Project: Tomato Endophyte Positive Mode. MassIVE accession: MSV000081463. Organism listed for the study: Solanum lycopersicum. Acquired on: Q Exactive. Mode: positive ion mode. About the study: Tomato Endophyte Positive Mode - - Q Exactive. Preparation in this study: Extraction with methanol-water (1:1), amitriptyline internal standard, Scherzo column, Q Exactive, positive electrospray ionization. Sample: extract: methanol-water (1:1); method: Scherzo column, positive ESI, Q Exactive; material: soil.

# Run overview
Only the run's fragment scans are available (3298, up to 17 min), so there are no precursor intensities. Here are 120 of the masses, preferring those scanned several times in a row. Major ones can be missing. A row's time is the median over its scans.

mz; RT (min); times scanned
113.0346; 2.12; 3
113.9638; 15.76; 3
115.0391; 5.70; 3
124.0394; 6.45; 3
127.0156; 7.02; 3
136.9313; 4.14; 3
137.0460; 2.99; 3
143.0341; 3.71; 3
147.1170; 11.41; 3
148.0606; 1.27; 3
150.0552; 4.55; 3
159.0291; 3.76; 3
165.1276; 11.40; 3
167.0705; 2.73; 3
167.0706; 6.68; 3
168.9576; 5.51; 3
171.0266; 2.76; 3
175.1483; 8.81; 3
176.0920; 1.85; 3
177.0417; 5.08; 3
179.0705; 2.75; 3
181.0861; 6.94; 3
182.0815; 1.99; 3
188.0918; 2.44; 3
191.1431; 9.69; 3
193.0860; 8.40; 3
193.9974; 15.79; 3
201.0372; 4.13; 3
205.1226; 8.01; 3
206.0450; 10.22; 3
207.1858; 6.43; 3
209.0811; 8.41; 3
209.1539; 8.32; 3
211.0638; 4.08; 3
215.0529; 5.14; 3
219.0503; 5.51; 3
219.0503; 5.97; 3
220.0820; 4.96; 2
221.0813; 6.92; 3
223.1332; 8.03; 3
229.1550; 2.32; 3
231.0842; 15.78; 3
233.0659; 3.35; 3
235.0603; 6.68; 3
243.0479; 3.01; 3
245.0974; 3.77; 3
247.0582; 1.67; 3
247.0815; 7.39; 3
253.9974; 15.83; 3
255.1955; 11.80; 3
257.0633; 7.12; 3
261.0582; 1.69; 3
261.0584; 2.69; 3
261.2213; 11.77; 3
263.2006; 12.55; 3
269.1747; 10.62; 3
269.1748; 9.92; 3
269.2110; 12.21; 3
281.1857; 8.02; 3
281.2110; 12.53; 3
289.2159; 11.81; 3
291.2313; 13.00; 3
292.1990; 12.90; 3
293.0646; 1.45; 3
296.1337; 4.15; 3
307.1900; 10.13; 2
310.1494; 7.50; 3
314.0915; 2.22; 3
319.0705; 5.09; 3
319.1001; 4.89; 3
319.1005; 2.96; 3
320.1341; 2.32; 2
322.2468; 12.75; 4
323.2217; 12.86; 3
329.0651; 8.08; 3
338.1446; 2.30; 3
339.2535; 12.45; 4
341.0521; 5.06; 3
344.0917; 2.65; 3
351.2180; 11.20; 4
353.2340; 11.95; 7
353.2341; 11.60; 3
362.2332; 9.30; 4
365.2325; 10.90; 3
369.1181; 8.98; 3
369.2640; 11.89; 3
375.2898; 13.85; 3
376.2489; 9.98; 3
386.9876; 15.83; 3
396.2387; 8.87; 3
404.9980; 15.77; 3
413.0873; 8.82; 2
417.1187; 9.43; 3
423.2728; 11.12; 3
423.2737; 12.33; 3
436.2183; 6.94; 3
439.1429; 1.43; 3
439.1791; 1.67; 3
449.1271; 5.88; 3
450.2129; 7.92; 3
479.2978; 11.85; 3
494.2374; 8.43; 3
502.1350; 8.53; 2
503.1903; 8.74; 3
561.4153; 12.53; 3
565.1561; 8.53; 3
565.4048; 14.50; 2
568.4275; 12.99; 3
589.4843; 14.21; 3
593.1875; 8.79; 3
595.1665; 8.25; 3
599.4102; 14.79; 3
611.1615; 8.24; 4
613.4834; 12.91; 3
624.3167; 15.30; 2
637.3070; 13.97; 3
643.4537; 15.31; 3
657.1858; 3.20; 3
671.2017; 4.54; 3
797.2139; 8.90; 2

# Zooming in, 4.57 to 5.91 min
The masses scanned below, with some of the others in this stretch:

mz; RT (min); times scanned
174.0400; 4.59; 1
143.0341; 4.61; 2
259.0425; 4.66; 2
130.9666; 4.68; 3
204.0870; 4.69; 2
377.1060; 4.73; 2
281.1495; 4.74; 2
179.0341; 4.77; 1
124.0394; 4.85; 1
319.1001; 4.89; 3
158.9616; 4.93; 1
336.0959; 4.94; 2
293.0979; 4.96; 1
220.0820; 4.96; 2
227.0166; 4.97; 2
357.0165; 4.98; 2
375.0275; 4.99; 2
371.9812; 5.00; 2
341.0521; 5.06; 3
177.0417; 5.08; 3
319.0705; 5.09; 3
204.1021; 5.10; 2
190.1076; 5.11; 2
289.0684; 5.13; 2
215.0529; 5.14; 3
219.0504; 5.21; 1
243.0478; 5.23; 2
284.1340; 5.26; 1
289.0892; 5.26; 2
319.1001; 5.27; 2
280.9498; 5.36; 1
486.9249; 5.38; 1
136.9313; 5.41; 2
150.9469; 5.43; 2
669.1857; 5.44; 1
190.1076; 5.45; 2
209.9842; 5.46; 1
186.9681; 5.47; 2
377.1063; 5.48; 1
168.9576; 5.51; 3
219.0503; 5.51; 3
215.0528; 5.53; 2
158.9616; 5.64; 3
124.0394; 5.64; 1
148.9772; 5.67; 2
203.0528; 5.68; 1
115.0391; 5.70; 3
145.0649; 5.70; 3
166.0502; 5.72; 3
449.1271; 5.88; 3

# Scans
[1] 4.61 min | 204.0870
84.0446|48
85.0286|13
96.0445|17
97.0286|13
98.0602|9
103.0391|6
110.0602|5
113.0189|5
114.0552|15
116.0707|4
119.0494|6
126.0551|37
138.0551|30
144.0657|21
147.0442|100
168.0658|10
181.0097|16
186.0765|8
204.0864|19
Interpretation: The ion is C8H14NO5+. Class: Organooxygen compounds.
Assigned peaks:
  84.0446 = C4H6NO+
  85.0286 = C4H5O2+
  96.0445 = C5H6NO+
  97.0286 = C5H5O2+
  98.0602 = C5H8NO+
  103.0391 = C4H7O3+
  110.0602 = C6H8NO+ (C2H6O4 lost)
  114.0552 = C5H8NO2+ (C3H6O3 lost)
  116.0707 = C5H10NO2+ (C3H4O3 lost)
  126.0551 = C6H8NO2+ (C2H6O3 lost)
  138.0551 = C7H8NO2+
  144.0657 = C6H10NO3+ (C2H4O2 lost)
  168.0658 = C8H10NO3+ (2 H2O lost)
  186.0765 = C8H12NO4+ (H2O lost)
  204.0864 = C8H14NO5+ precursor

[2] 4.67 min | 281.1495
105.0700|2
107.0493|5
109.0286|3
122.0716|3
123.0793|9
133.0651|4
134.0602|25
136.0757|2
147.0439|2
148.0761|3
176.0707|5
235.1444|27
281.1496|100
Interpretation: Ion formula probably C14H21N2O4+.
Candidates for C14H20N2O4 [M+H]+, with the chance of each:
  CCC(C)C(N=Cc1c(CO)cnc(C)c1O)C(=O)O, p=17%
  Val-Tyr, CC(C)C(N)C(=O)NC(Cc1ccc(O)cc1)C(=O)O, p=3%
  not listed, p=80%
Assigned peaks:
  105.0700 = C8H9+
  107.0493 = C7H7O+
  109.0286 = C6H5O2+
  133.0651 = C9H9O+
  134.0602 = C8H8NO+
  136.0757 = C8H10NO+
  147.0439 = C9H7O2+
  148.0761 = C9H10NO+
  176.0707 = C10H10NO2+
  235.1444 = C13H19N2O2+ (CH2O2 lost)
  281.1496 = C14H21N2O4+ precursor

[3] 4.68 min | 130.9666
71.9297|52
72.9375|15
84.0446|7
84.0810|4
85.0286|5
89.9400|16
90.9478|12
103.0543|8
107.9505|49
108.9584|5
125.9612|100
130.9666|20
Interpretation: Likely inorganic or metal-containing ion.

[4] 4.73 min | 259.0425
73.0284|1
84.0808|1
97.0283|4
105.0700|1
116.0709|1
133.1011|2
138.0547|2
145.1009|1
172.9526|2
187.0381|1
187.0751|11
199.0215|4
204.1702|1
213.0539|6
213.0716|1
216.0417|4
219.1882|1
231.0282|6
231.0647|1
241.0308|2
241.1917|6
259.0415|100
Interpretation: Reads as calcium adduct ion (CaC8H15N2O3S+).

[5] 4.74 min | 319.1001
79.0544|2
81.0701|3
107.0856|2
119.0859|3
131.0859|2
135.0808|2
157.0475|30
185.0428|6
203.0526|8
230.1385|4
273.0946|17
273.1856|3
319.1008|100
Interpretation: Ion C11H20NaO9+, likely [M+Na]+ of C11H20O9; structure open. A better scan would help confirm this.
Assigned peaks:
  79.0544 = C6H7+
  81.0701 = C6H9+
  107.0856 = C8H11+
  119.0859 = C9H11+
  131.0859 = C10H11+
  135.0808 = C9H11O+
  157.0475 = C5H10NaO4+
  185.0428 = C6H10NaO5+
  203.0526 = C6H12NaO6+
  273.0946 = C10H18NaO7+ (CH2O2 lost)
  319.1008 = C11H20NaO9+ precursor

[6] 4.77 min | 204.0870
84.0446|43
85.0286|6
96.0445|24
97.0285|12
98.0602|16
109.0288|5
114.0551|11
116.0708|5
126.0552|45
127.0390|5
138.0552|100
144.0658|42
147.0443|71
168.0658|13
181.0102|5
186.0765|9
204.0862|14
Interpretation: Likely N-acetylglucosamine, CC(=O)NC1C(O)OC(CO)C(O)C1O or a close isomer (C8H15NO6, [M+H-H2O]+).
Candidates, with the chance of each:
  N-acetylglucosamine, CC(=O)NC1C(O)OC(CO)C(O)C1O as [M+H-H2O]+, p=37%
  N-Acetyl-D-Mannosamine, CC(=O)NC(C=O)C(O)C(O)C(O)CO as [M+H-H2O]+, p=8%
  CC1=NC2C(O1)OC(CO)C(O)C2O as [M+H]+, p=5%
  CC(=O)NC1C(O)C(O)OC(CO)C1O as [M+H-H2O]+, p=3%
  not listed, p=47%
Assigned peaks:
  84.0446 = C4H6NO+
  85.0286 = C4H5O2+
  96.0445 = C5H6NO+
  97.0285 = C5H5O2+
  98.0602 = C5H8NO+
  109.0288 = C6H5O2+
  114.0551 = C5H8NO2+ (C3H6O3 lost)
  116.0708 = C5H10NO2+ (C3H4O3 lost)
  126.0552 = C6H8NO2+ (C2H6O3 lost)
  127.0390 = C6H7O3+ (C2H7NO2 lost)
  138.0552 = C7H8NO2+
  144.0658 = C6H10NO3+ (C2H4O2 lost)
  168.0658 = C8H10NO3+ (2 H2O lost)
  186.0765 = C8H12NO4+ (H2O lost)
  204.0862 = C8H14NO5+ precursor

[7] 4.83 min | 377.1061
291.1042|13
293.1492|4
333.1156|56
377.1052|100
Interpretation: Ion C13H22NaO11+, likely [M+Na]+ of C13H22O11; structure open.
Assigned peaks:
  291.1042 = C10H20NaO8+ (C3H2O3 lost)
  333.1156 = C12H22NaO9+ (CO2 lost)
  377.1052 = C13H22NaO11+ precursor

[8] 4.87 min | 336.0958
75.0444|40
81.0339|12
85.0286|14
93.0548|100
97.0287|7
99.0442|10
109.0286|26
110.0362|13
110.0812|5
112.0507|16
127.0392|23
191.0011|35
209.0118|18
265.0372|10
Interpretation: [M+NH4]+ of C9H18O10S; a weak lead is O=S(=O)(O)CC1OC(OCC(O)CO)C(O)C(O)C1O or something close to it. Class: Glycerolipids.
Assigned peaks:
  75.0444 = C3H7O2+
  81.0339 = C5H5O+
  85.0286 = C4H5O2+
  93.0548 = C3H9O3+
  97.0287 = C5H5O2+
  99.0442 = C5H7O2+
  109.0286 = C6H5O2+
  110.0362 = C6H6O2+•
  127.0392 = C6H7O3+
  191.0011 = C6H7O5S+
  209.0118 = C6H9O6S+
  265.0372 = C9H13O7S+

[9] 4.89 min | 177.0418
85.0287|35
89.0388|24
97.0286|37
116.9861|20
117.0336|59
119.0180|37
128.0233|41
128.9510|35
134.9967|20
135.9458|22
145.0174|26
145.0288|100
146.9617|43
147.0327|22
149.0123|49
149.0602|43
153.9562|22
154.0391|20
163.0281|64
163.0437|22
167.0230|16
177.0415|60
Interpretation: Low-mass fragments fit 97.0286 C5H5O2+, 85.0287 C4H5O2+.

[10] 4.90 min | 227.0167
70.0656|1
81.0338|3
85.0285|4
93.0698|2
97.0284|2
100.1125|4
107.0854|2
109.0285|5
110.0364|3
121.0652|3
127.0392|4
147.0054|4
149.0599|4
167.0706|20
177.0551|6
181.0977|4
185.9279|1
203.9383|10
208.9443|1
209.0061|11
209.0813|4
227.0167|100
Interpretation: Precursor loses H2O to 209.0061. Low-mass fragments fit 127.0392 C6H7O3+, 97.0284 C5H5O2+, 85.0285 C4H5O2+.

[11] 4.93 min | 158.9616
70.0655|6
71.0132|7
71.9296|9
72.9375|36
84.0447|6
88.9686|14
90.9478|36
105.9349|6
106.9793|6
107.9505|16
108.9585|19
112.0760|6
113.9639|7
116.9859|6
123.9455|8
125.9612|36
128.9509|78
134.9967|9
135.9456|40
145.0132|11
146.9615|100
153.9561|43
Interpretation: Likely salt cluster ion.

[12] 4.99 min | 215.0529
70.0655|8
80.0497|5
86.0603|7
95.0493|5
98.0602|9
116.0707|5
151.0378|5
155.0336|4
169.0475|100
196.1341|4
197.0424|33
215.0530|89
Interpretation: Ion C7H12NaO6+, likely [M+Na]+ of C7H12O6; structure open.
Assigned peaks:
  95.0493 = C6H7O+
  155.0336 = C7H7O4+
  169.0475 = C6H10NaO4+ (CH2O2 lost)
  197.0424 = C7H10NaO5+ (H2O lost)
  215.0530 = C7H12NaO6+ precursor

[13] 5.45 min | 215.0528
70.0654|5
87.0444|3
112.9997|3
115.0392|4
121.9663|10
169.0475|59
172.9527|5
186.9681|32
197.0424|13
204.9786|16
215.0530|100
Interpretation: Ion C7H12NaO6+, likely [M+Na]+ of C7H12O6; structure open.
Assigned peaks:
  87.0444 = C4H7O2+
  115.0392 = C5H7O3+
  169.0475 = C6H10NaO4+ (CH2O2 lost)
  197.0424 = C7H10NaO5+ (H2O lost)
  215.0530 = C7H12NaO6+ precursor

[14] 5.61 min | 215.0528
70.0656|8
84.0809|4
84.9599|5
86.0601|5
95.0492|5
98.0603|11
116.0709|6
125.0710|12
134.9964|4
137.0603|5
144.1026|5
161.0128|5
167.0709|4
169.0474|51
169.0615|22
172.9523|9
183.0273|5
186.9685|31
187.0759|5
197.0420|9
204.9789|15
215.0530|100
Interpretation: Precursor loses H2O to 197.0420, CH2O2 to 169.0474.

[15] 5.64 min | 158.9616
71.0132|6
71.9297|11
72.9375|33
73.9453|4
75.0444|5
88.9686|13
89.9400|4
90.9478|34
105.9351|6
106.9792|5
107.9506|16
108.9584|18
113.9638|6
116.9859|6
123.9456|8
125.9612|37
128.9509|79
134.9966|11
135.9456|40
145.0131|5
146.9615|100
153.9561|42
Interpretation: Likely salt cluster ion.

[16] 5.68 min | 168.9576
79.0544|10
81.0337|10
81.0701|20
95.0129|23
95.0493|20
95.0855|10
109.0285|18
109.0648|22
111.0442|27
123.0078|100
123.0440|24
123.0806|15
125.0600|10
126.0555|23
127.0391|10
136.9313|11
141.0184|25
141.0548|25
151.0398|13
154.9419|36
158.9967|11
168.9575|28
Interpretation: Likely metal adduct ion. A better scan would help confirm this.

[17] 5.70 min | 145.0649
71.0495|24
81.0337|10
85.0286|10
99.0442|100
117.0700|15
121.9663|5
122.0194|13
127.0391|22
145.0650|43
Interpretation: The ion is C10H9O+. A better scan would help confirm this. Some main peaks are unassigned, so the spectrum may be mixed.

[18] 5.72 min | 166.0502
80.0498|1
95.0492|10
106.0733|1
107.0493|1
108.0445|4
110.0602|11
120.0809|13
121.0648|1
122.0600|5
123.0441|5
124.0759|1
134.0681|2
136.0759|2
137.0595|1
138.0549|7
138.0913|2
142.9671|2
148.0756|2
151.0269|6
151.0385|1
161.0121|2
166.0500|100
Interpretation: Ion C8H8NO3+, likely [M+H]+ of C8H7NO3; structure open.
Candidates for C8H7NO3 [M+H]+, with the chance of each:
  Coixol, COc1ccc2nc(O)oc2c1, p=45%
  5-methoxy-3H-1,3-benzoxazol-2-one, COc1ccc2oc(=O)[nH]c2c1, p=11%
  not listed, p=44%
Assigned peaks:
  80.0498 = C5H6N+ (C3H2O3 lost)
  95.0492 = C6H7O+ (C2HNO2 lost)
  107.0493 = C7H7O+ (CHNO2 lost)
  108.0445 = C6H6NO+ (C2H2O2 lost)
  110.0602 = C6H8NO+ (C2O2 lost)
  122.0600 = C7H8NO+ (CO2 lost)
  123.0441 = C7H7O2+ (HNCO lost)
  138.0549 = C7H8NO2+ (CO lost)
  151.0269 = C7H5NO3+•
  166.0500 = C8H8NO3+ precursor

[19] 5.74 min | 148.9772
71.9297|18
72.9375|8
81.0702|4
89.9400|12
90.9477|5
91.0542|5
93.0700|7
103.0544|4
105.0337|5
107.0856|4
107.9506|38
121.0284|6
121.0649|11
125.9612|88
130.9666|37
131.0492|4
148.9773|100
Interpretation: Reads as iron adduct ion (FeC2H7NO3+).

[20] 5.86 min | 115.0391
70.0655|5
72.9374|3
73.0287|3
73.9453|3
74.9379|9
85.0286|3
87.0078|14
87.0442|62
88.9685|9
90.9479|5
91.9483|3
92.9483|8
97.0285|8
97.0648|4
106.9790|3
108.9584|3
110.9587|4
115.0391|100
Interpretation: Ion C5H7O3+, likely [M+H]+ of C5H6O3; structure open.
Candidates for C5H6O3 [M+H]+, with the chance of each:
  4-hydroxy-2,3-dihydropyran-6-one, O=C1C=C(O)CCO1, p=12%
  2,3-dihydro-1,4-dioxepin-5-one, O=C1C=COCCO1, p=6%
  CC1=C(O)C(=O)CO1, p=5%
  not listed, p=77%
Assigned peaks:
  73.0287 = C3H5O2+ (C2H2O lost)
  85.0286 = C4H5O2+ (CH2O lost)
  87.0078 = C3H3O3+ (C2H4 lost)
  87.0442 = C4H7O2+ (CO lost)
  97.0285 = C5H5O2+ (H2O lost)
  115.0391 = C5H7O3+ precursor

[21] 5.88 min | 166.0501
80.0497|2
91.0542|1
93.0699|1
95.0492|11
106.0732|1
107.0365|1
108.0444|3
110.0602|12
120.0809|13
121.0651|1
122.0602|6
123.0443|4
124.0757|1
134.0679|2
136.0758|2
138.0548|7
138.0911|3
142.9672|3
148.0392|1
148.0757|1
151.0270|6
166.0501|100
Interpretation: Ion C8H8NO3+, likely [M+H]+ of C8H7NO3; structure open.
Candidates for C8H7NO3 [M+H]+, with the chance of each:
  Coixol, COc1ccc2nc(O)oc2c1, p=45%
  5-methoxy-3H-1,3-benzoxazol-2-one, COc1ccc2oc(=O)[nH]c2c1, p=11%
  not listed, p=44%
Assigned peaks:
  80.0497 = C5H6N+ (C3H2O3 lost)
  91.0542 = C7H7+ (CHNO3 lost)
  95.0492 = C6H7O+ (C2HNO2 lost)
  108.0444 = C6H6NO+ (C2H2O2 lost)
  110.0602 = C6H8NO+ (C2O2 lost)
  122.0602 = C7H8NO+ (CO2 lost)
  123.0443 = C7H7O2+ (HNCO lost)
  138.0548 = C7H8NO2+ (CO lost)
  148.0392 = C8H6NO2+ (H2O lost)
  151.0270 = C7H5NO3+•
  166.0501 = C8H8NO3+ precursor

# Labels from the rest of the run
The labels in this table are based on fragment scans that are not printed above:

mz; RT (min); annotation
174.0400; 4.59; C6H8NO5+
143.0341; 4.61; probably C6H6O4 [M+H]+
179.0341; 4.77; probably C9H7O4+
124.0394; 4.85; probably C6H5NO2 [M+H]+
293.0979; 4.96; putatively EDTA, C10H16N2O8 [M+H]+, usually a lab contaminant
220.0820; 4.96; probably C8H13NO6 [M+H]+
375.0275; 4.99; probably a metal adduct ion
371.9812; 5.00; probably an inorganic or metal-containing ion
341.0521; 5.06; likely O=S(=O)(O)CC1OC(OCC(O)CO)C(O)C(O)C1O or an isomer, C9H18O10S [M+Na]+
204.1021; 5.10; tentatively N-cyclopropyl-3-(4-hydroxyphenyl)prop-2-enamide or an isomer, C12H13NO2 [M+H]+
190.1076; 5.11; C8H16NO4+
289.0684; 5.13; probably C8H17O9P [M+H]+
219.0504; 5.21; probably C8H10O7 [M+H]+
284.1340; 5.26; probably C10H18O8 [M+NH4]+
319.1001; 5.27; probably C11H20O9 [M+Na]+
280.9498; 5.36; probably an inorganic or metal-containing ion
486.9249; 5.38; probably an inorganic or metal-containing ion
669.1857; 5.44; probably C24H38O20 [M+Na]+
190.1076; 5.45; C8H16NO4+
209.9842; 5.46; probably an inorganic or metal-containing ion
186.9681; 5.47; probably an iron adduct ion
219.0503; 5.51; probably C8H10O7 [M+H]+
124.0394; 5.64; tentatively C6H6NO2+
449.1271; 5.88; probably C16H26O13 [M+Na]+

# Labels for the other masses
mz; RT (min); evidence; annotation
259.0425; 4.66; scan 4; probably a calcium adduct ion
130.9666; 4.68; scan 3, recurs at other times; probably an inorganic or metal-containing ion (perhaps background, or a peak's tail)
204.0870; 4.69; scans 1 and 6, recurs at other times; likely N-acetylglucosamine or an isomer, C8H15NO6 [M+H-H2O]+ (perhaps background, or a peak's tail)
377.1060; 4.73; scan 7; probably C13H22O11 [M+Na]+
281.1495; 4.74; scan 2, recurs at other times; tentatively C14H21N2O4+ (perhaps background, or a peak's tail)
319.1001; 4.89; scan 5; probably C11H20O9 [M+Na]+
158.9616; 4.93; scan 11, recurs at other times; probably a salt cluster ion (perhaps background, or a peak's tail)
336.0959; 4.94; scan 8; tentatively O=S(=O)(O)CC1OC(OCC(O)CO)C(O)C(O)C1O or an isomer, C9H18O10S [M+NH4]+
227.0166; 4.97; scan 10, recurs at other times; unknown (perhaps background, or a peak's tail)
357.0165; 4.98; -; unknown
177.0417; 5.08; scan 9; unknown
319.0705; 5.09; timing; probably [M+H]+ of the molecule that gives 341.0521 (likely O=S(=O)(O)CC1OC(OCC(O)CO)C(O)C(O)C1O or an isomer)
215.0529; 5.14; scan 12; probably C7H12O6 [M+Na]+
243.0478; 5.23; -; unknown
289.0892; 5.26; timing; probably [M+Na]+ of the molecule that gives 284.1340 (C10H18O8)
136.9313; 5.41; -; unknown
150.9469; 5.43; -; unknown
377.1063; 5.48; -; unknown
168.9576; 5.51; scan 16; probably a metal adduct ion
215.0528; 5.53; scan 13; probably C7H12O6 [M+Na]+
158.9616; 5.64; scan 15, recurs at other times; probably a salt cluster ion (perhaps background, or a peak's tail)
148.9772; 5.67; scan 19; probably an iron adduct ion
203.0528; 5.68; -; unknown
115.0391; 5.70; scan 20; probably C5H6O3 [M+H]+
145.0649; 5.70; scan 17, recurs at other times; probably C10H9O+ (the spectrum may be mixed) (perhaps background, or a peak's tail)
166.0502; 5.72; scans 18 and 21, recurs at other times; probably C8H7NO3 [M+H]+ (perhaps background, or a peak's tail)

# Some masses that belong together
- At 5.06 min, 2 masses probably come from one molecule, likely O=S(=O)(O)CC1OC(OCC(O)CO)C(O)C(O)C1O or an isomer (C9H18O10S): 341.0521 [M+Na]+ and 319.0705 [M+H]+.
- At 5.26 min, 2 masses probably come from one molecule, C10H18O8: 284.1340 [M+NH4]+ and 289.0892 [M+Na]+.